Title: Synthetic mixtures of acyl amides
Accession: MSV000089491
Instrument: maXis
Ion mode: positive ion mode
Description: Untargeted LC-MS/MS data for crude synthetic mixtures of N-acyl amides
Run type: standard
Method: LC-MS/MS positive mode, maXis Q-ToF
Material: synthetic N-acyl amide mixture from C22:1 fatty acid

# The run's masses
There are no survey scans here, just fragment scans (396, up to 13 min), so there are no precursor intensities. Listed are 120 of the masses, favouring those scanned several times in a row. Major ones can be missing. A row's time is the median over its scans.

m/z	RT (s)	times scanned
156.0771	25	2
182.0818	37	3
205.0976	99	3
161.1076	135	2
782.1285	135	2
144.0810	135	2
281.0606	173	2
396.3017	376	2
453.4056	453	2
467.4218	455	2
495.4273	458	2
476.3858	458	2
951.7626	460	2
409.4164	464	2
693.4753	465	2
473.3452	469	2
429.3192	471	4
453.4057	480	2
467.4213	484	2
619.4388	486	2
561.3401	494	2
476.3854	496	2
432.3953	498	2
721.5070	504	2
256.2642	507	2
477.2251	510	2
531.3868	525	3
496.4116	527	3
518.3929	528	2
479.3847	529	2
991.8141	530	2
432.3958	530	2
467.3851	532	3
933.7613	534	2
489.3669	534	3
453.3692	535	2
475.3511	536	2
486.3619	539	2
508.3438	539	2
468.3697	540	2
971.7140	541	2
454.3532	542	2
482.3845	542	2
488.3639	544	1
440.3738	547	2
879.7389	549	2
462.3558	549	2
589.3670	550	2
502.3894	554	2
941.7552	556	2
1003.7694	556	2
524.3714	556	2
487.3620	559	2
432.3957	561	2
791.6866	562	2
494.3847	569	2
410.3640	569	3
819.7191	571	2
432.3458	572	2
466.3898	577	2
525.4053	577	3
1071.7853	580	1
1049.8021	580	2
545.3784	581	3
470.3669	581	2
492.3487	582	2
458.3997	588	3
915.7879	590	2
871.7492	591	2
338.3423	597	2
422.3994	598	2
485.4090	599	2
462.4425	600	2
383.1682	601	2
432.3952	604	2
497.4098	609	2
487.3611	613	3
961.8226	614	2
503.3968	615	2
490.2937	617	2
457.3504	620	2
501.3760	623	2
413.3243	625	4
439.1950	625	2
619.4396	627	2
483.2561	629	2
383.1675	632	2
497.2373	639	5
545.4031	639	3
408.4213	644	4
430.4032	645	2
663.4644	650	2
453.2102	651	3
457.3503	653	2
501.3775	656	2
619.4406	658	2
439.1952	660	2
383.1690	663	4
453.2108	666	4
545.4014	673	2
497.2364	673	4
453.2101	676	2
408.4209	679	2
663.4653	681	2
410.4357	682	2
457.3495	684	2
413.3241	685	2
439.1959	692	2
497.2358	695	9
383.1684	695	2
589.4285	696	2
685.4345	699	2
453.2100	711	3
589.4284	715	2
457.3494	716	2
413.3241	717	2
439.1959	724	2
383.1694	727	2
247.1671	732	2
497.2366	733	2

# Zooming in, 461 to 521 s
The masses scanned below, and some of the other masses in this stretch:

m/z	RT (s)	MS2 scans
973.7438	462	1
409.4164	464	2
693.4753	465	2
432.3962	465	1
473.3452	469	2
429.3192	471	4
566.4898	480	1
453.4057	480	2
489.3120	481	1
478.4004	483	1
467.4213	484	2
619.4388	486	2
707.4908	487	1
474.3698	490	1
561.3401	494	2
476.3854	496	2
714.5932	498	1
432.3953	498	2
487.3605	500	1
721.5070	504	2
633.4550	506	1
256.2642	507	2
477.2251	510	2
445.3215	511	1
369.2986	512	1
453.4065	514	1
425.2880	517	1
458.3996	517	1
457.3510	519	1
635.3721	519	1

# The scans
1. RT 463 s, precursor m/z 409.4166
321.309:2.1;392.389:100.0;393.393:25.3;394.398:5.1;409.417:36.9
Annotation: Composition C26H53N2O+; not identified further. (p = 1.00). Likely class: Fatty Acyls.
Fragment ions:
  392.389: C26H50NO+ (loss of NH3)
  409.417: C26H53N2O+ precursor

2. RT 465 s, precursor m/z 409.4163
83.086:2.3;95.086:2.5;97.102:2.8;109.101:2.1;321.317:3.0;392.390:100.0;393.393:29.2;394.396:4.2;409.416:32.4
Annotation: Composition C26H53N2O+; not identified further. (p = 1.00). Likely class: Fatty Acyls.
Fragment ions:
  392.390: C26H50NO+ (loss of NH3)
  409.416: C26H53N2O+ precursor

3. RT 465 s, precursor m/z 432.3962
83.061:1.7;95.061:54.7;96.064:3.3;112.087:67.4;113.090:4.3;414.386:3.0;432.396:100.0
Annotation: Composition C27H50N3O+; not identified further. (p = 1.00). Likely class: Fatty Acyls.
Fragment ions:
  95.061: C5H7N2+
  112.087: C5H10N3+
  414.386: C27H48N3+ (loss of H2O)
  432.396: C27H50N3O+ precursor

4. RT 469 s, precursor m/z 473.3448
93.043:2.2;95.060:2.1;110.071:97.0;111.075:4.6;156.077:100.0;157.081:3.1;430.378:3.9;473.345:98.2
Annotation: Tentative formulas, best first: C22H45N6O5+ 0.15. By mass alone: 156.077 C6H10N3O2+, 110.071 C5H8N3+.

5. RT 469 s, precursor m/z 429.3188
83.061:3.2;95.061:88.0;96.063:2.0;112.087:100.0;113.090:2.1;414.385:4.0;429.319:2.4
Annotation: Tentative formulas, best first: C20H41N6O4+ 0.18. By mass alone: 112.087 C5H10N3+, 95.061 C5H7N2+.

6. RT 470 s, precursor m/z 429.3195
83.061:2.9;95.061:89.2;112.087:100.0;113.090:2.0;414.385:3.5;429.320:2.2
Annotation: Tentative formulas, best first: C20H41N6O4+ 0.15. By mass alone: 112.087 C5H10N3+, 95.061 C5H7N2+.

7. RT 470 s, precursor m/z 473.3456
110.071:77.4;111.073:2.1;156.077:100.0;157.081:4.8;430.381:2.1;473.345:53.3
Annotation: By mass alone: 156.077 C6H10N3O2+, 110.071 C5H8N3+.

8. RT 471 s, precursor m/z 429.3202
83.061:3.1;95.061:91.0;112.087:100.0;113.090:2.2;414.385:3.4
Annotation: Tentative composition C27H42NO3+. What was isolated is the M+1 isotope of that ion.

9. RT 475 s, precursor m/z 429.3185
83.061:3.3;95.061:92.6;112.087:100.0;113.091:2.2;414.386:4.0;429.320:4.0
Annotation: Tentative formulas, best first: C20H41N6O4+ 0.17. By mass alone: 112.087 C5H10N3+, 95.061 C5H7N2+.

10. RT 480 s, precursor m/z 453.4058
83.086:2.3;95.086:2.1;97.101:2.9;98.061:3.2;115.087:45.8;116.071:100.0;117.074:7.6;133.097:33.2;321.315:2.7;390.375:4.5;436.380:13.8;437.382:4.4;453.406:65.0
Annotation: Ion C27H53N2O3+, likely [M+H]+ of C27H52N2O3; structure open. (p = 0.99). Likely class: Carboxylic acids and derivatives.
Fragment ions:
  115.087: C5H11N2O+
  116.071: C5H10NO2+
  133.097: C5H13N2O2+
  390.375: C26H48NO+ (loss of CH5NO2)
  436.380: C27H50NO3+ (loss of NH3)
  453.406: C27H53N2O3+ precursor

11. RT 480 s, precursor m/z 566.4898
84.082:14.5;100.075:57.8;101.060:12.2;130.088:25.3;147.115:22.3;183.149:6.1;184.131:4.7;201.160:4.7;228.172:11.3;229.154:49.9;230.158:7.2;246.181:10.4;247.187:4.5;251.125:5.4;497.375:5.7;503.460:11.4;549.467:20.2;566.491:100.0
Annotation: Composition C33H64N3O4+; not identified further. (p = 0.97). Likely class: Carboxylic acids and derivatives.
Fragment ions:
  84.082: C5H10N+
  100.075: C5H10NO+
  101.060: C5H9O2+
  183.149: C10H19N2O+
  201.160: C10H21N2O2+
  228.172: C11H22N3O2+
  229.154: C11H21N2O3+
  246.181: C11H24N3O3+
  503.460: C32H59N2O2+ (loss of CH5NO2)
  566.491: C33H64N3O4+ precursor

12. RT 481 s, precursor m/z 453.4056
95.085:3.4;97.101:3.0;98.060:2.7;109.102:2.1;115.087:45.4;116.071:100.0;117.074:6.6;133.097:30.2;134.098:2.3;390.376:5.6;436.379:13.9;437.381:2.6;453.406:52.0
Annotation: Ion C27H53N2O3+, likely [M+H]+ of C27H52N2O3; structure open. (p = 0.99). Likely class: Carboxylic acids and derivatives.
Fragment ions:
  115.087: C5H11N2O+
  116.071: C5H10NO2+
  133.097: C5H13N2O2+
  436.379: C27H50NO3+ (loss of NH3)
  453.406: C27H53N2O3+ precursor

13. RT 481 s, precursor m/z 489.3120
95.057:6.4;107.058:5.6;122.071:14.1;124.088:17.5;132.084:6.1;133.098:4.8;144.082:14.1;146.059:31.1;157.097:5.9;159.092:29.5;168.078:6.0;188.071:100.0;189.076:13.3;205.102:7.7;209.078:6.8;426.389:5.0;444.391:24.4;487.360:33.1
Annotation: Likely the lipid FA 20:5 amide of tryptophan (C31H40N2O3, [M+H]+). (p = 0.72).
Fragment ions:
  133.098: C5H13N2O2+
  144.082: C10H10N+
  146.059: C9H8NO+
  157.097: C7H13N2O2+
  159.092: C10H11N2+
  188.071: C11H10NO2+
  205.102: C16H13+

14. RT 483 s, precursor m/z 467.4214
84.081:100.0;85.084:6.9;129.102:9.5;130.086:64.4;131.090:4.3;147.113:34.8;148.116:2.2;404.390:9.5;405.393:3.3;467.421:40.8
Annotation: Ion C28H55N2O3+, likely [M+H]+ of C28H54N2O3; structure open. (p = 1.00). Likely class: Carboxylic acids and derivatives.
Fragment ions:
  84.081: C5H10N+
  129.102: C6H13N2O+
  130.086: C6H12NO2+
  147.113: C6H15N2O2+
  404.390: C27H50NO+ (loss of CH5NO2)
  467.421: C28H55N2O3+ precursor

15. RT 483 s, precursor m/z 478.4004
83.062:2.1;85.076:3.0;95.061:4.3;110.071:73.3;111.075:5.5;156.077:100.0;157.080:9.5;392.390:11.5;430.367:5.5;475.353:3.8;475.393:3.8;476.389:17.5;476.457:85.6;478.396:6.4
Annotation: [M+H]+ of C28H51N3O3; a weak lead is CCCCCCCCCCCCCCCCCCCCCC(=O)NC(Cc1ncc[nH]1)C(=O)O or something close to it. (p = 0.67). Likely class: Carboxylic acids and derivatives.
Possible structures for C28H51N3O3 [M+H]+ (probability):
  CCCCCCCCCCCCCCCCCCCCCC(=O)NC(Cc1ncc[nH]1)C(=O)O: 0.37
  2-(docosanoylamino)-3-(1H-imidazol-5-yl)propanoic acid, CCCCCCCCCCCCCCCCCCCCCC(=O)NC(Cc1cnc[nH]1)C(=O)O (in silico): 0.06
  none of these: 0.57
Fragment ions:
  95.061: C5H7N2+
  110.071: C5H8N3+
  156.077: C6H10N3O2+
  392.390: C26H50NO+ (loss of C2H2N2O2)
  478.396: C28H52N3O3+ precursor

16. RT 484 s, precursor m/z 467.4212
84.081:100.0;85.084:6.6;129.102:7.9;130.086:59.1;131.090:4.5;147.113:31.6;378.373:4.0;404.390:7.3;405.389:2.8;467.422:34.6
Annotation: Ion C28H55N2O3+, likely [M+H]+ of C28H54N2O3; structure open. (p = 1.00).
Fragment ions:
  84.081: C5H10N+
  129.102: C6H13N2O+
  130.086: C6H12NO2+
  147.113: C6H15N2O2+
  404.390: C27H50NO+ (loss of CH5NO2)
  467.422: C28H55N2O3+ precursor

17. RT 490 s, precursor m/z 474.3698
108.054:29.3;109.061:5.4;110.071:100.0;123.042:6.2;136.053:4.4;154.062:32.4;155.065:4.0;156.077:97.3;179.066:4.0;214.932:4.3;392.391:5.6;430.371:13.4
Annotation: Ion C28H48N3O3+, likely [M+H]+ of C28H47N3O3; structure open. (p = 0.80). Likely class: Carboxylic acids and derivatives.
Fragment ions:
  110.071: C5H8N3+
  154.062: C6H8N3O2+
  156.077: C6H10N3O2+

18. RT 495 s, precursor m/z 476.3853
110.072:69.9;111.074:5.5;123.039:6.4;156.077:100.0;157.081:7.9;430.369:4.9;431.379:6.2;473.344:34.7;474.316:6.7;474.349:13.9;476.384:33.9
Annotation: Tentative composition C28H50N3O3+. This ion alone may not settle the call. (p = 0.56).
Fragment ions:
  110.072: C5H8N3+
  156.077: C6H10N3O2+
  476.384: C28H50N3O3+ precursor

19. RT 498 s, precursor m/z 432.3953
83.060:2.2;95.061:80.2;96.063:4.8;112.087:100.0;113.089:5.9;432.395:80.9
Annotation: Ion C27H50N3O+, likely [M+H]+ of C27H49N3O; structure open. (p = 0.99). Likely class: Fatty Acyls.
Possible structures for C27H49N3O [M+H]+ (probability):
  CCCCCCCCCCC=CCCCCCCCCCC(=O)NCCc1ncc[nH]1 (in silico): 0.09
  none of these: 0.91
Fragment ions:
  95.061: C5H7N2+
  112.087: C5H10N3+
  432.395: C27H50N3O+ precursor

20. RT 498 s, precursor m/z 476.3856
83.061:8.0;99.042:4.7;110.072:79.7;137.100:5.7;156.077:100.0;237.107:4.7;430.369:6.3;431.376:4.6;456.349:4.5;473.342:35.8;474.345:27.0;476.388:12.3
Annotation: Ion C28H50N3O3+, likely [M+H]+ of C28H49N3O3; structure open. (p = 0.98). Likely class: Carboxylic acids and derivatives.
Fragment ions:
  83.061: C4H7N2+
  110.072: C5H8N3+
  156.077: C6H10N3O2+
  476.388: C28H50N3O3+ precursor

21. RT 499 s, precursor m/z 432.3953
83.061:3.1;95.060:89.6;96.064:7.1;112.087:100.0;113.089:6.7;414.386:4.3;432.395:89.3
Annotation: Ion C27H50N3O+, likely [M+H]+ of C27H49N3O; structure open. (p = 0.99). Likely class: Fatty Acyls.
Possible structures for C27H49N3O [M+H]+ (probability):
  CCCCCCCCCCC=CCCCCCCCCCC(=O)NCCc1ncc[nH]1 (in silico): 0.09
  none of these: 0.91
Fragment ions:
  95.060: C5H7N2+
  112.087: C5H10N3+
  414.386: C27H48N3+ (loss of H2O)
  432.395: C27H50N3O+ precursor

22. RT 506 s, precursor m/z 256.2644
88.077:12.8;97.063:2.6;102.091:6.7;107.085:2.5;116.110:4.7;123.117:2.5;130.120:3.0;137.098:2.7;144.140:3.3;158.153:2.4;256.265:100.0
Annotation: [M+H]+ of C16H33NO; a weak lead is amylamine-C11:0, CCCCCCCCCCC(=O)NCCCCC or something close to it. (p = 0.69). Likely class: Fatty Acyls. A better scan would help confirm this.
Fragment ions:
  88.077: C4H10NO+
  102.091: C5H12NO+
  123.117: C9H15+
  256.265: C16H34NO+ precursor

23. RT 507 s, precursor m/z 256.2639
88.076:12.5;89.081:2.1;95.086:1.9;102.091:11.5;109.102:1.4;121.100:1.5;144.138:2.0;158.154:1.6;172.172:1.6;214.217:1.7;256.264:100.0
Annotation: [M+H]+ of C16H33NO; probably Palmitamide, CCCCCCCCCCCCCCCC(N)=O or a near isomer. (p = 0.72). Likely class: Fatty Acyls.
Fragment ions:
  88.076: C4H10NO+
  95.086: C7H11+
  102.091: C5H12NO+
  109.102: C8H13+
  144.138: C8H18NO+
  158.154: C9H20NO+ (loss of C7H14)
  214.217: C13H28NO+ (loss of C3H6)
  256.264: C16H34NO+ precursor

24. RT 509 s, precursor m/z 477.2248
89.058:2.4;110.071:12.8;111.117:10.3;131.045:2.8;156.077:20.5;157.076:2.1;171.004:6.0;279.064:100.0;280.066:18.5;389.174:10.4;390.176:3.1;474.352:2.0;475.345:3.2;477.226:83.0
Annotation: By mass alone: 156.077 C6H10N3O2+, 111.117 C8H15+, 110.071 C5H8N3+.

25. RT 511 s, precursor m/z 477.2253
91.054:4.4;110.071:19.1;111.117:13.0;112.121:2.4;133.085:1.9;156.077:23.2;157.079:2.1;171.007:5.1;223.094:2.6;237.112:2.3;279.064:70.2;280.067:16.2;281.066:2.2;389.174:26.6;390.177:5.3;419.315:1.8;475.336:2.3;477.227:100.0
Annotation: By mass alone: 156.077 C6H10N3O2+, 111.117 C8H15+, 110.071 C5H8N3+, 91.054 C7H7+.

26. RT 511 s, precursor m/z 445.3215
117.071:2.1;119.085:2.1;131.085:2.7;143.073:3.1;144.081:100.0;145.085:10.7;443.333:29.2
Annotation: Tentative composition C30H41N2O+. This ion alone may not settle the call. (p = 0.75).
Fragment ions:
  144.081: C10H10N+

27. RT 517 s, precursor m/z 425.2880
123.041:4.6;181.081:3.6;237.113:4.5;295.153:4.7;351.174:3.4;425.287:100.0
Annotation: Ion C22H42NaO6+, likely [M+Na]+ of C22H42O6; structure open.

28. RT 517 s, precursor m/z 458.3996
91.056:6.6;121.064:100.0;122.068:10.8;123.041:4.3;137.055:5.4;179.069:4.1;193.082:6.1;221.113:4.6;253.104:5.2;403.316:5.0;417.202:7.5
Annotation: Composition C30H52NO2+; not identified further. (p = 0.95). Likely class: Phenols.
Fragment ions:
  121.064: C8H9O+

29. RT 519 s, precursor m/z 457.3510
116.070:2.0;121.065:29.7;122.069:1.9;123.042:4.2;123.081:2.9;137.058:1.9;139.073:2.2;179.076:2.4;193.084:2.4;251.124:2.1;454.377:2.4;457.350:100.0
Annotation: By mass alone: 123.081 C8H11O+, 116.070 C5H10NO2+.

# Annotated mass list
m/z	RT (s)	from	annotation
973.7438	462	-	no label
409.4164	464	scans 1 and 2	C26H53N2O+
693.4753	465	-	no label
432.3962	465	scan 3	C27H50N3O+
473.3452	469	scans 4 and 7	no label
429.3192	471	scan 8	perhaps an isotope peak of C27H42NO3+
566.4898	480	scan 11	C33H64N3O4+
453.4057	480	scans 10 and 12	probably C27H52N2O3 [M+H]+
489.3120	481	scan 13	likely FA 20:5 amide of tryptophan, C31H40N2O3 [M+H]+
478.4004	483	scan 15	tentatively CCCCCCCCCCCCCCCCCCCCCC(=O)NC(Cc1ncc[nH]1)C(=O)O or an isomer, C28H51N3O3 [M+H]+
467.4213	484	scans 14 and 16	probably C28H54N2O3 [M+H]+
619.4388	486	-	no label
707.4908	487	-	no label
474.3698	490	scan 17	probably C28H47N3O3 [M+H]+
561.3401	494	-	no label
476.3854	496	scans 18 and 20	probably C28H49N3O3 [M+H]+
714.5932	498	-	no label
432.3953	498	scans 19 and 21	probably C27H49N3O [M+H]+
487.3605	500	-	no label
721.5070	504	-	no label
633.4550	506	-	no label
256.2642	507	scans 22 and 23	likely Palmitamide or an isomer, C16H33NO [M+H]+, usually a lab contaminant
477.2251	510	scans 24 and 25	no label
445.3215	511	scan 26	tentatively C30H41N2O+
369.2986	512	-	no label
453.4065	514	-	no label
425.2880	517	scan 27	probably C22H42O6 [M+Na]+
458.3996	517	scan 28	C30H52NO2+
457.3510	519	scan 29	no label
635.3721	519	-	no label